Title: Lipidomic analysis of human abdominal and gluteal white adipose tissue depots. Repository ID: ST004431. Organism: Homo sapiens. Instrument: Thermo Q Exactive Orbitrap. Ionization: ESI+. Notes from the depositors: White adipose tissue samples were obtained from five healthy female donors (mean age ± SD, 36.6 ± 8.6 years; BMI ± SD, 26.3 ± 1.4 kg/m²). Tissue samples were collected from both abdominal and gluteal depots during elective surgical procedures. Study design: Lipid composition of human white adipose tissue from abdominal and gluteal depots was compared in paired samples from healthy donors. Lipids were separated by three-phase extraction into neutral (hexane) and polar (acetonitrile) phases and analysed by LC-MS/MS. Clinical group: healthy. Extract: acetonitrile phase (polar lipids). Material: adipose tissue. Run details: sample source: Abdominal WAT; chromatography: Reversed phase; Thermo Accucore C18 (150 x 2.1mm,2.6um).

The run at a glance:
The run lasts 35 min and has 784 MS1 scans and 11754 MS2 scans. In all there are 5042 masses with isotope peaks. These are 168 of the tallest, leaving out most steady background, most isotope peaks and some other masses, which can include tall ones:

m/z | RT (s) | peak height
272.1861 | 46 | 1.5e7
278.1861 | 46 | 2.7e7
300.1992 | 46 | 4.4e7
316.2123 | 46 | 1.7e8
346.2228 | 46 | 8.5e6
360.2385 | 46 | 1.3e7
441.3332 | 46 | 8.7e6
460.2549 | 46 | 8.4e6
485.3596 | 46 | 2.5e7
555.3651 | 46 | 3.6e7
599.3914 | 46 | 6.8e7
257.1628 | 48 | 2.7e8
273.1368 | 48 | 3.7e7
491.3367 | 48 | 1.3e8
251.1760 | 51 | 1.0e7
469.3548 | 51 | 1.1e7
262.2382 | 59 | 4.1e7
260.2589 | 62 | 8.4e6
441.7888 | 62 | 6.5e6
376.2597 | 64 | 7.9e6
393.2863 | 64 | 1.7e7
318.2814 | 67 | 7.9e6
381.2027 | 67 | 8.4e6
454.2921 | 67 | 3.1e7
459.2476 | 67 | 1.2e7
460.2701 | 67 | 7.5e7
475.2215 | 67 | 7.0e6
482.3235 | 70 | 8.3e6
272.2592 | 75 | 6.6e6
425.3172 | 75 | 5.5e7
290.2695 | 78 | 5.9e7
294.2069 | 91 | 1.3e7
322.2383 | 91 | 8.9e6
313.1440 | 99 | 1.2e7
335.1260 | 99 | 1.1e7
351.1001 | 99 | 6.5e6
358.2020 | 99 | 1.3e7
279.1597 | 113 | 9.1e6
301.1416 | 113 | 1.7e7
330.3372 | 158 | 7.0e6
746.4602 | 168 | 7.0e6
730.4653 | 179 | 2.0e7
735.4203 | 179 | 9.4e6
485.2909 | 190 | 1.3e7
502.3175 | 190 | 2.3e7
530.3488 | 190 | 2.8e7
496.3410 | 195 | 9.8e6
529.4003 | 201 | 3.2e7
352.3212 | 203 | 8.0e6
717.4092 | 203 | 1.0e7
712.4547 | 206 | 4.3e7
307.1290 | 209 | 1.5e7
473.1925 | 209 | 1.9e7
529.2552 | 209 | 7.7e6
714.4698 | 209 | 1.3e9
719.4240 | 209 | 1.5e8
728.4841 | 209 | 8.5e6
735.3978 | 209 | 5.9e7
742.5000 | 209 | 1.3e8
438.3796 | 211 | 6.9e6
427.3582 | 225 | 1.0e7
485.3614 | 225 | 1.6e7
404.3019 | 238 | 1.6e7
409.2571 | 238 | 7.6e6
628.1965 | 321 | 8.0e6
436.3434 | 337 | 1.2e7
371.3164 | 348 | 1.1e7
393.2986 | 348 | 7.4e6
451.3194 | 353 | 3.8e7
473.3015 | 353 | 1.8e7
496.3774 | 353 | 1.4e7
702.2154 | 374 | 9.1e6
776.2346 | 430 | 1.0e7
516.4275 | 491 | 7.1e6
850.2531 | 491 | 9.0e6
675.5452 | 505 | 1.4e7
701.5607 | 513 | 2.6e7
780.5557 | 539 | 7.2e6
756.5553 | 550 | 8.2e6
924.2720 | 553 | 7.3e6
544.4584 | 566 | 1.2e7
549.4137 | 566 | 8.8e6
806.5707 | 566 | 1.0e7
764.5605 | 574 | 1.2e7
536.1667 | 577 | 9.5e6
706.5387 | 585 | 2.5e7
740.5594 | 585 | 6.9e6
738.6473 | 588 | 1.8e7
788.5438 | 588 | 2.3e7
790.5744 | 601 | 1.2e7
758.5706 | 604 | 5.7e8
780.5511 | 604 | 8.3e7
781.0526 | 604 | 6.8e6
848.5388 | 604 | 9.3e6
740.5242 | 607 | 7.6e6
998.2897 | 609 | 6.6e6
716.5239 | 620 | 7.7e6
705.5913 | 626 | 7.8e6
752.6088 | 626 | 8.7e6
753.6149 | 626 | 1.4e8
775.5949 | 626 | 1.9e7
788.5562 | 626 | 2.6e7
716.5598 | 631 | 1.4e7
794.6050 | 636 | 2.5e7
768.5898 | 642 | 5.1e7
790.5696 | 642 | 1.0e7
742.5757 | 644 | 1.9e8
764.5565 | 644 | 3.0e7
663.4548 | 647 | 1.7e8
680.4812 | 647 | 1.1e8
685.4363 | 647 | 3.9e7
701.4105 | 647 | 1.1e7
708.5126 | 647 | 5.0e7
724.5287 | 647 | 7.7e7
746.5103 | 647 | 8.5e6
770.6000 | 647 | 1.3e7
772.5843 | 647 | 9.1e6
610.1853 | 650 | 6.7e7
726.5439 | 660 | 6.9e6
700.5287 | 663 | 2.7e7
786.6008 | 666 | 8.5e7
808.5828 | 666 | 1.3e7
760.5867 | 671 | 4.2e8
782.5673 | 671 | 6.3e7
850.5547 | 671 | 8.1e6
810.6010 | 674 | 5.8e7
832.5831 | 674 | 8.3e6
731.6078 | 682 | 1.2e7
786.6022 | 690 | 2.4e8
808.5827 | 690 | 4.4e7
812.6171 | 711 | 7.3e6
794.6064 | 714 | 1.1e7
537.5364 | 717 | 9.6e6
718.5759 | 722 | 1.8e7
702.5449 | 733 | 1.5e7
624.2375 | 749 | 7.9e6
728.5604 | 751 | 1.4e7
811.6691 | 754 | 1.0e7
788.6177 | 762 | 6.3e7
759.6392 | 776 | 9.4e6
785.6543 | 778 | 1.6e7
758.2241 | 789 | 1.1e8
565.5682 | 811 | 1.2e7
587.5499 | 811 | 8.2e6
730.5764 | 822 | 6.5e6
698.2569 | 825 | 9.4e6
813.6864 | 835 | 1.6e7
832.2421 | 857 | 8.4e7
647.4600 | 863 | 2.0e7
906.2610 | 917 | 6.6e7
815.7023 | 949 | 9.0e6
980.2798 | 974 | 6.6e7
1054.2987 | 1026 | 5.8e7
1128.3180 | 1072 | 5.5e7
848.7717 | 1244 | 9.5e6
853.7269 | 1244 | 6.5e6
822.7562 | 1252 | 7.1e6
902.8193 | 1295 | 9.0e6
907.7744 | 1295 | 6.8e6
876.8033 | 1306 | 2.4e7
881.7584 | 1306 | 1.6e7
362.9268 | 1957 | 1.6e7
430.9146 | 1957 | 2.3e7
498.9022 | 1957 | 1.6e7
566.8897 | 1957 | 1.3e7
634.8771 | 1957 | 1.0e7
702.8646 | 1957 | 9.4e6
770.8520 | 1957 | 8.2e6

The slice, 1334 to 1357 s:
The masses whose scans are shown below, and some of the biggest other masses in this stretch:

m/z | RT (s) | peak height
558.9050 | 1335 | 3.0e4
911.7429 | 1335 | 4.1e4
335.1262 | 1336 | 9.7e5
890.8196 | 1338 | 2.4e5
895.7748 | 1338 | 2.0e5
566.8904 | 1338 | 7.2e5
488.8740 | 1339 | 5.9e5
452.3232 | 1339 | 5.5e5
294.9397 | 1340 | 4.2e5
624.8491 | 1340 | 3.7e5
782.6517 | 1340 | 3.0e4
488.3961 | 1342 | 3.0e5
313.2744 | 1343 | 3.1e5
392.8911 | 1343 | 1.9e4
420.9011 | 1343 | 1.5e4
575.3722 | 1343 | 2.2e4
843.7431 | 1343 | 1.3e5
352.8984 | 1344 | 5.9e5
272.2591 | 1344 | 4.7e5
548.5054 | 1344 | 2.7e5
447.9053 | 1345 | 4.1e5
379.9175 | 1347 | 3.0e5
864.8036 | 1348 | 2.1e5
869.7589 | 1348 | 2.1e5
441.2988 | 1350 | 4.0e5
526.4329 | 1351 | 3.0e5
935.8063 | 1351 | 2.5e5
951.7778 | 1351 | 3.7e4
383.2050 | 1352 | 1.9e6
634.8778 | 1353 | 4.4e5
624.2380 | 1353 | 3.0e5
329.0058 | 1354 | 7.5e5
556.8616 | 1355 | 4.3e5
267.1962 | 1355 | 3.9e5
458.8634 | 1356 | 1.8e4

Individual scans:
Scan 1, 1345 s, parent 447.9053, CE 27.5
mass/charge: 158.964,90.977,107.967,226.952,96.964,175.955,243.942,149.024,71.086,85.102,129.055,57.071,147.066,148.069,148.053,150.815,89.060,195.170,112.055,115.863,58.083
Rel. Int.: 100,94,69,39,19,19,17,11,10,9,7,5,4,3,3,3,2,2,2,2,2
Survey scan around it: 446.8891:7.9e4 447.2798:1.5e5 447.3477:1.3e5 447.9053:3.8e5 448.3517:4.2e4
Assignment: Likely inorganic or metal-containing ion.

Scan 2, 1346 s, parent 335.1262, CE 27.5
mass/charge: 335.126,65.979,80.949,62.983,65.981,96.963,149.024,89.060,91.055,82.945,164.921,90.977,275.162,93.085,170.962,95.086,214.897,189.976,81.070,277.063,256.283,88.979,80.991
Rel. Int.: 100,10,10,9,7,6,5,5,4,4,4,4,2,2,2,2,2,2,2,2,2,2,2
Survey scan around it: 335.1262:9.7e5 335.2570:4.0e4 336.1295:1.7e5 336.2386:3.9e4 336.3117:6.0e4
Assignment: Ion formula C19H20NaO4+; adduct and structure open. Another ion of the same compound would help confirm this.

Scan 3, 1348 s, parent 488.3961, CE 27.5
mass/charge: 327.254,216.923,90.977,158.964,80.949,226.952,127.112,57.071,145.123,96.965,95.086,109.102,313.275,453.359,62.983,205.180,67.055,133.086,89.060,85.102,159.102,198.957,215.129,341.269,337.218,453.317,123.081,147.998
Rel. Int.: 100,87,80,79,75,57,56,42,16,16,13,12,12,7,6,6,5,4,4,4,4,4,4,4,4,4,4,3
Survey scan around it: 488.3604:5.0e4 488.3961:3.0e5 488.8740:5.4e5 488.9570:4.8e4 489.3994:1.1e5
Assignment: Tentative composition C27H54NO6+. The spectrum may be mixed.

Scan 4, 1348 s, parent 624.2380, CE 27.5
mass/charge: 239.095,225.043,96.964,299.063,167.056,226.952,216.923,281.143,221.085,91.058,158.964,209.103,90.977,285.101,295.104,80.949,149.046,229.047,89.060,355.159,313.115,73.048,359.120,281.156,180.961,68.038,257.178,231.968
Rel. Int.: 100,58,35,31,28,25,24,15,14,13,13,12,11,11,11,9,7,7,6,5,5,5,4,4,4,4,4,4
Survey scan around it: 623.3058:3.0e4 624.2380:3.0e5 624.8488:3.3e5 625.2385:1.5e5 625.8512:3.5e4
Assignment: Likely siloxane background ion.

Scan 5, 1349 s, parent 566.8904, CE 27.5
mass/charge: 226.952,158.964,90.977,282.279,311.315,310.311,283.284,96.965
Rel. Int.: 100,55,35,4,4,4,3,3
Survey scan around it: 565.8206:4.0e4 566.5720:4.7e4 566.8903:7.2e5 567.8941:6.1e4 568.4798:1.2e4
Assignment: Likely salt cluster ion.

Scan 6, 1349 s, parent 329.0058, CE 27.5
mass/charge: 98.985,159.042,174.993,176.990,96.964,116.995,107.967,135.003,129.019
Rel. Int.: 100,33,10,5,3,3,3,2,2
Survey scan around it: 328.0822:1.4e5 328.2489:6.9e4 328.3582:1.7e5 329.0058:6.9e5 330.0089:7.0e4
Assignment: Tentative composition C9H19Cl3O4P+. What was isolated is the M+2 isotope of that ion.

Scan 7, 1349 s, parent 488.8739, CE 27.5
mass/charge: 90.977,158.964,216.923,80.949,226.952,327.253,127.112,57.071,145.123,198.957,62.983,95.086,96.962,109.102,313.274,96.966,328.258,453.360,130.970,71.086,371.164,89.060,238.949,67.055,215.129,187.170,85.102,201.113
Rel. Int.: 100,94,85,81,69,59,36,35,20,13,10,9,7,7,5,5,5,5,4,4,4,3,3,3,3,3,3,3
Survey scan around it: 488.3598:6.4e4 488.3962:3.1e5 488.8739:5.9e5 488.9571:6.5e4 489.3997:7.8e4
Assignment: Likely inorganic or metal-containing ion.

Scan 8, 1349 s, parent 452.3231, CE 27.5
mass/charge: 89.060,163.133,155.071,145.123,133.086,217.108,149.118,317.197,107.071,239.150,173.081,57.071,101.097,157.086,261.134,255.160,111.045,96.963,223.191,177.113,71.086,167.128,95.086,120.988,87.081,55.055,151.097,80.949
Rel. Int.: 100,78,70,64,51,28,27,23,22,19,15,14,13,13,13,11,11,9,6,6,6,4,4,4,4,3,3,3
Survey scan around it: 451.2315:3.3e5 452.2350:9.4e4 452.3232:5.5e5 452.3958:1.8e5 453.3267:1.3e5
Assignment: [M+NH4]+ of C22H42O8, probably Bis[2-(2-butoxyethoxy)ethyl] hexandioate, CCCCOCCOCCOC(=O)CCCCC(=O)OCCOCCOCCCC.
Structure candidates for C22H42O8 [M+NH4]+, most likely first: Bis[2-(2-butoxyethoxy)ethyl] hexandioate, CCCCOCCOCCOC(=O)CCCCC(=O)OCCOCCOCCCC 0.72; something else 0.28
Peaks: 57.071 C4H9+; 71.086 C5H11+; 89.060 C4H9O2+; 95.086 C7H11+; 101.097 C6H13O+; 107.071 C4H11O3+; 111.045 C6H7O2+; 133.086 C6H13O3+; 145.123 C8H17O2+; 149.118 C7H17O3+; 155.071 C8H11O3+; 157.086 C8H13O3+; 163.133 C8H19O3+; 173.081 C8H13O4+; 177.113 C8H17O4+; 217.108 C10H17O5+; 239.150 C10H23O6+

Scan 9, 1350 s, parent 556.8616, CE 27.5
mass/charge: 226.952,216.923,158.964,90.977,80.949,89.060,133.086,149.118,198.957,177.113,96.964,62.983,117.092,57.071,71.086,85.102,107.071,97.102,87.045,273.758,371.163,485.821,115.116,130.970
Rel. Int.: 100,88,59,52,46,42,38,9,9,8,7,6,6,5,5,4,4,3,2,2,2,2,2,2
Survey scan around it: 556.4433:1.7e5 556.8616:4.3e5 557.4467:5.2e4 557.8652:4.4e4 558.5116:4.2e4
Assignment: Likely inorganic or metal-containing ion.

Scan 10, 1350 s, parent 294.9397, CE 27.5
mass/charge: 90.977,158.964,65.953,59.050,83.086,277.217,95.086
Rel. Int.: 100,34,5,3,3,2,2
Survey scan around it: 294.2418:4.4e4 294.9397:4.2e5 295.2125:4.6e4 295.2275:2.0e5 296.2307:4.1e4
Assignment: Likely salt cluster ion.

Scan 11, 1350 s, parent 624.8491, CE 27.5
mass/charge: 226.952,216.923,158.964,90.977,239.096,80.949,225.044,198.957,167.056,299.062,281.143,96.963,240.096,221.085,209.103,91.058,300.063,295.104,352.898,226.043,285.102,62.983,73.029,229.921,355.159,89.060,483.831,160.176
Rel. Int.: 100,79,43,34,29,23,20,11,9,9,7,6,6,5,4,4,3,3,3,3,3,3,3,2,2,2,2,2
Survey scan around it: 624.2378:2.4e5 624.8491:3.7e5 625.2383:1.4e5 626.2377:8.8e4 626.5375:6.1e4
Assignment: Likely inorganic or metal-containing ion.

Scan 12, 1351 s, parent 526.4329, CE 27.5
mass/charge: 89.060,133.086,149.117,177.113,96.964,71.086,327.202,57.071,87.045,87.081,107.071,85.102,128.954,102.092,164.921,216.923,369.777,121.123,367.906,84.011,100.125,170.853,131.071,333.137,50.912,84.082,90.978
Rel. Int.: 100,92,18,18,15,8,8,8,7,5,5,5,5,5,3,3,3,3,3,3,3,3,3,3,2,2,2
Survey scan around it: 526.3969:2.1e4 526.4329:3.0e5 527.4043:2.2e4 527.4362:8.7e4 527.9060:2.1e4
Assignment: Likely formula C27H56O8 ([M+NH4]+, ion C27H60NO8+). Class: Organooxygen compounds.
Structure candidates for C27H56O8 [M+NH4]+, most likely first: CCCCCCCCCCCCCOCCOCCOCCOCCOCCOCCOCCO 0.23; CC(C)CCCCCCCCCCOCCOCCOCCOCCOCCOCCOCCO 0.07; CCCCCCCCCCCC(C)OCCOCCOCCOCCOCCOCCOCCO (in silico) 0.04; something else 0.66
Peaks: 57.071 C4H9+; 71.086 C5H11+; 85.102 C6H13+; 87.045 C4H7O2+; 87.081 C5H11O+; 107.071 C4H11O3+; 149.117 C7H17O3+; 327.202 C14H31O8+

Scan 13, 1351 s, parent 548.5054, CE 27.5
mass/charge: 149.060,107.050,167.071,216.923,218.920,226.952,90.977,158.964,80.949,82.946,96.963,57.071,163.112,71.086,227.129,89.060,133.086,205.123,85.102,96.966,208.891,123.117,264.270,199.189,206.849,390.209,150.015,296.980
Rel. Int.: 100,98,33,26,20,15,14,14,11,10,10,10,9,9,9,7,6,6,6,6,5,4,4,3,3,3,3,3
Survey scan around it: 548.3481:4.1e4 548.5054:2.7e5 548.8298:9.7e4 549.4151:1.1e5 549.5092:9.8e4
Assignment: [M+NH4]+ of C35H62O3; probably Irganox 1076, CCCCCCCCCCCCCCCCCCOC(=O)CCc1cc(C(C)(C)C)c(O)c(C(C)(C)C)c1 or a near isomer. Class: Fatty Acyls.
Peaks: 57.071 C4H9+; 71.086 C5H11+; 85.102 C6H13+; 107.050 C7H7O+; 123.117 C9H15+; 149.060 C9H9O2+; 163.112 C11H15O+; 167.071 C9H11O3+; 205.123 C13H17O2+

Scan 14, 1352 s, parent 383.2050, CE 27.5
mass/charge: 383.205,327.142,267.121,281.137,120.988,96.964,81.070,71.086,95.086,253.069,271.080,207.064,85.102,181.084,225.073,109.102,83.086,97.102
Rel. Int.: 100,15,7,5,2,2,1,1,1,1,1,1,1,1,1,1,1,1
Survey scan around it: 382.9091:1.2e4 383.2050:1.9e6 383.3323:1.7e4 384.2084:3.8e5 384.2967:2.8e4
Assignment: [M+Na]+ of C18H32O7, probably Tributyl citrate, CCCCOC(=O)CC(O)(CC(=O)OCCCC)C(=O)OCCCC. Class: Carboxylic acids and derivatives.
Structure candidates for C18H32O7 [M+Na]+, most likely first: Tributyl citrate, CCCCOC(=O)CC(O)(CC(=O)OCCCC)C(=O)OCCCC 0.88; tris(2-methylpropyl) 2-hydroxypropane-1,2,3-tricarboxylate, CC(C)COC(=O)CC(O)(CC(=O)OCC(C)C)C(=O)OCC(C)C 0.06; something else 0.06
Peaks: 71.086 C5H11+; 81.070 C6H9+; 85.102 C6H13+; 95.086 C7H11+; 181.084 C8H14NaO3+; 207.064 C9H12NaO4+; 225.073 C9H14NaO5+; 253.069 C10H14NaO6+; 267.121 C12H20NaO5+; 271.080 C10H16NaO7+; 281.137 C13H22NaO5+; 327.142 C14H24NaO7+ (loss of C4H8); 383.205 precursor

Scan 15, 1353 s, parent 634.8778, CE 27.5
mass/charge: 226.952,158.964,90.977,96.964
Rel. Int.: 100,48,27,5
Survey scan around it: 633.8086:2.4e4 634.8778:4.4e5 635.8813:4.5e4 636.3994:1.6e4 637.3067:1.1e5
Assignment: Likely salt cluster ion.

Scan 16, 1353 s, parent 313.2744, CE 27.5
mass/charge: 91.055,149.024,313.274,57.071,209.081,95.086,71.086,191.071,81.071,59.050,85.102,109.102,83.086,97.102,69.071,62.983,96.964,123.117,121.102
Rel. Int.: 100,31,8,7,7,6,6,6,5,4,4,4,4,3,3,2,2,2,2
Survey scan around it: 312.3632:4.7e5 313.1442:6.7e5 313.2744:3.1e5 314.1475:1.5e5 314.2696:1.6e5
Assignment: A weak lead: MG 16:0, C19H38O4, [M+H-H2O]+. The spectrum may be mixed.
Peaks: 57.071 C4H9+; 59.050 C3H7O+; 71.086 C5H11+; 81.071 C6H9+; 85.102 C6H13+; 91.055 C7H7+; 95.086 C7H11+; 313.274 precursor

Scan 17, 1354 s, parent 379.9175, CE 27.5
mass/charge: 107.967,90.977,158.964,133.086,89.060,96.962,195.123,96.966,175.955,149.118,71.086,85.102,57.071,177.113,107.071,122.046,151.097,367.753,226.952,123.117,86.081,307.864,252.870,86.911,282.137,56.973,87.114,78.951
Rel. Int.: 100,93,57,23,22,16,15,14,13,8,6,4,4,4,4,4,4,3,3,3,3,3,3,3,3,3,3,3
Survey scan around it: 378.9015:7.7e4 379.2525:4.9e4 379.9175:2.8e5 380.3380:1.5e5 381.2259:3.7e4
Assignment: Reads as salt cluster ion (C4H4NO11Na6+).

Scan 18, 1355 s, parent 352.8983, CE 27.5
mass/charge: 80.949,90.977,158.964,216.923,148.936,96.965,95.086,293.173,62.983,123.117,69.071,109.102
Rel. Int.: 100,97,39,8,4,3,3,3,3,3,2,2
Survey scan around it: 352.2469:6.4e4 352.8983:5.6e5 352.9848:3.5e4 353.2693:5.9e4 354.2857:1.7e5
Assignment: Likely inorganic or metal-containing ion.

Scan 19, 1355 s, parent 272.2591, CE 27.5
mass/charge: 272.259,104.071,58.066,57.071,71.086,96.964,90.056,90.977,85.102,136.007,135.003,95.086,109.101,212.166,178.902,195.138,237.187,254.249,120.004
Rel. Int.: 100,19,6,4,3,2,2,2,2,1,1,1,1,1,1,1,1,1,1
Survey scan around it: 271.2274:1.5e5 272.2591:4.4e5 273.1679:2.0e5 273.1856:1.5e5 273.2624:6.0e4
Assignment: [M+H]+ of C16H33NO2; probably 2-(Dodecyldimethylammonio)acetate, CCCCCCCCCCCC[N+](C)(C)CC(=O)[O-] or a near isomer. Class: Carboxylic acids and derivatives.
Peaks: 57.071 C4H9+; 58.066 C3H8N+; 71.086 C5H11+; 85.102 C6H13+; 90.056 C3H8NO2+; 95.086 C7H11+; 104.071 C4H10NO2+; 109.101 C8H13+; 272.259 precursor

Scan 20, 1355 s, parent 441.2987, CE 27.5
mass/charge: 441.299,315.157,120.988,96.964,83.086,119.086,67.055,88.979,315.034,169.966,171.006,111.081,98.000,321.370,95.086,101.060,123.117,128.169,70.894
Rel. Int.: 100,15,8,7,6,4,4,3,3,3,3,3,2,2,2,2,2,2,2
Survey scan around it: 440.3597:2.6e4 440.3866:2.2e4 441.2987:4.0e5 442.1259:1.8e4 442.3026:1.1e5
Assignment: [M+Na]+ of C26H42O4; a weak lead is Diisononyl phthalate, CC(C)CCCCCCOC(=O)c1ccccc1C(=O)OCCCCCCC(C)C or something close to it. Class: Benzene and substituted derivatives. This scan alone may not settle the call.
Peaks: 67.055 C5H7+; 83.086 C6H11+; 95.086 C7H11+; 98.000 C4H2O3+•; 101.060 C5H9O2+; 111.081 C7H11O+; 119.086 C9H11+; 123.117 C9H15+; 315.157 C17H24NaO4+; 441.299 precursor

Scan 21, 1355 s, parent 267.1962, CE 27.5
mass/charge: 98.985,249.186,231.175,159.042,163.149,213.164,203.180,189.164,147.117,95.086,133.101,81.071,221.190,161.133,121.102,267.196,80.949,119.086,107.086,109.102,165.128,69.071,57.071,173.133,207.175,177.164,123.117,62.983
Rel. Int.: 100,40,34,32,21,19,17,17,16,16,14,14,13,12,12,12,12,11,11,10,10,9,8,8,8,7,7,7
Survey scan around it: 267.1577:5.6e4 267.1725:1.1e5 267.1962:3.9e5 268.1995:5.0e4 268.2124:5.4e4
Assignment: Ion formula C16H27O3+; adduct and structure open.
Peaks: 57.071 C4H9+; 69.071 C5H9+; 81.071 C6H9+; 95.086 C7H11+; 107.086 C8H11+; 109.102 C8H13+; 119.086 C9H11+; 121.102 C9H13+; 123.117 C9H15+; 133.101 C10H13+; 147.117 C11H15+; 161.133 C12H17+; 163.149 C12H19+; 165.128 C11H17O+; 173.133 C13H17+; 177.164 C13H21+ (loss of C3H6O3); 189.164 C14H21+ (loss of C2H6O3); 203.180 C15H23+ (loss of CH2O2 + H2O); 207.175 C14H23O+ (loss of C2H4O2); 213.164 C16H21+ (loss of 3 H2O); 221.190 C15H25O+ (loss of CH2O2); 231.175 C16H23O+ (loss of 2 H2O); 249.186 C16H25O2+ (loss of H2O); 267.196 precursor

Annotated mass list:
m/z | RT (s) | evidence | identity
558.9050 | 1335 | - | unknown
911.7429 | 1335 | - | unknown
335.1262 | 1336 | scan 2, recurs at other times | probably C19H20NaO4+ (perhaps background, or a peak's tail)
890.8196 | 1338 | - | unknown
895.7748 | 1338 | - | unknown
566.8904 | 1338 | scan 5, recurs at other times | probably a salt cluster ion (perhaps background, or a peak's tail)
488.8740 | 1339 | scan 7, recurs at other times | probably an inorganic or metal-containing ion (perhaps background, or a peak's tail)
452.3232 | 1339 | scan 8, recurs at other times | likely Bis[2-(2-butoxyethoxy)ethyl] hexandioate, C22H42O8 [M+NH4]+, usually a lab contaminant (perhaps background, or a peak's tail)
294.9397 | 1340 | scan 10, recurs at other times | probably a salt cluster ion (perhaps background, or a peak's tail)
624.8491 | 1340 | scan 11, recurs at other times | probably an inorganic or metal-containing ion (perhaps background, or a peak's tail)
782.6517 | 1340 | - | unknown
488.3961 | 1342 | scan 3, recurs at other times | tentatively C27H54NO6+ (the spectrum may be mixed) (perhaps background, or a peak's tail)
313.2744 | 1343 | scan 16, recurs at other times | tentatively MG 16:0, C19H38O4 [M+H-H2O]+ (the spectrum may be mixed) (perhaps background, or a peak's tail)
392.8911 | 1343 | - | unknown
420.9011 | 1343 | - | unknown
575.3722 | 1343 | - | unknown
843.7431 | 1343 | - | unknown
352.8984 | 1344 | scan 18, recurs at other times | probably an inorganic or metal-containing ion (perhaps background, or a peak's tail)
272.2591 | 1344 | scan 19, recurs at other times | likely 2-(Dodecyldimethylammonio)acetate or an isomer, C16H33NO2 [M+H]+, usually a lab contaminant (perhaps background, or a peak's tail)
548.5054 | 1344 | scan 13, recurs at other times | likely Irganox 1076 or an isomer, C35H62O3 [M+NH4]+, usually a lab contaminant (perhaps background, or a peak's tail)
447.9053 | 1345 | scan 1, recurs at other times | probably an inorganic or metal-containing ion (perhaps background, or a peak's tail)
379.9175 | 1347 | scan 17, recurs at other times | probably a salt cluster ion (perhaps background, or a peak's tail)
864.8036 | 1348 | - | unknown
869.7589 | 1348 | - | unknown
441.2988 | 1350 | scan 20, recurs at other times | tentatively Diisononyl phthalate or an isomer, C26H42O4 [M+Na]+, usually a lab contaminant (perhaps background, or a peak's tail)
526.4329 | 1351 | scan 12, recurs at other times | probably C27H56O8 [M+NH4]+ (perhaps background, or a peak's tail)
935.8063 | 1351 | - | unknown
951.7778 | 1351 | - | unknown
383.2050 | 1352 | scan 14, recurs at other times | likely Tributyl citrate, C18H32O7 [M+Na]+, usually a lab contaminant (perhaps background, or a peak's tail)
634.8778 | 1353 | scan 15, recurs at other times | probably a salt cluster ion (perhaps background, or a peak's tail)
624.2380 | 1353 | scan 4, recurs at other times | probably a siloxane background ion (perhaps background, or a peak's tail)
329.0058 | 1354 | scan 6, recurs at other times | perhaps an isotope peak of C9H19Cl3O4P+ (perhaps background, or a peak's tail)
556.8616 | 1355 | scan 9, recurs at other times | probably an inorganic or metal-containing ion (perhaps background, or a peak's tail)
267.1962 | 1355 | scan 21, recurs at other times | C16H27O3+ (perhaps background, or a peak's tail)
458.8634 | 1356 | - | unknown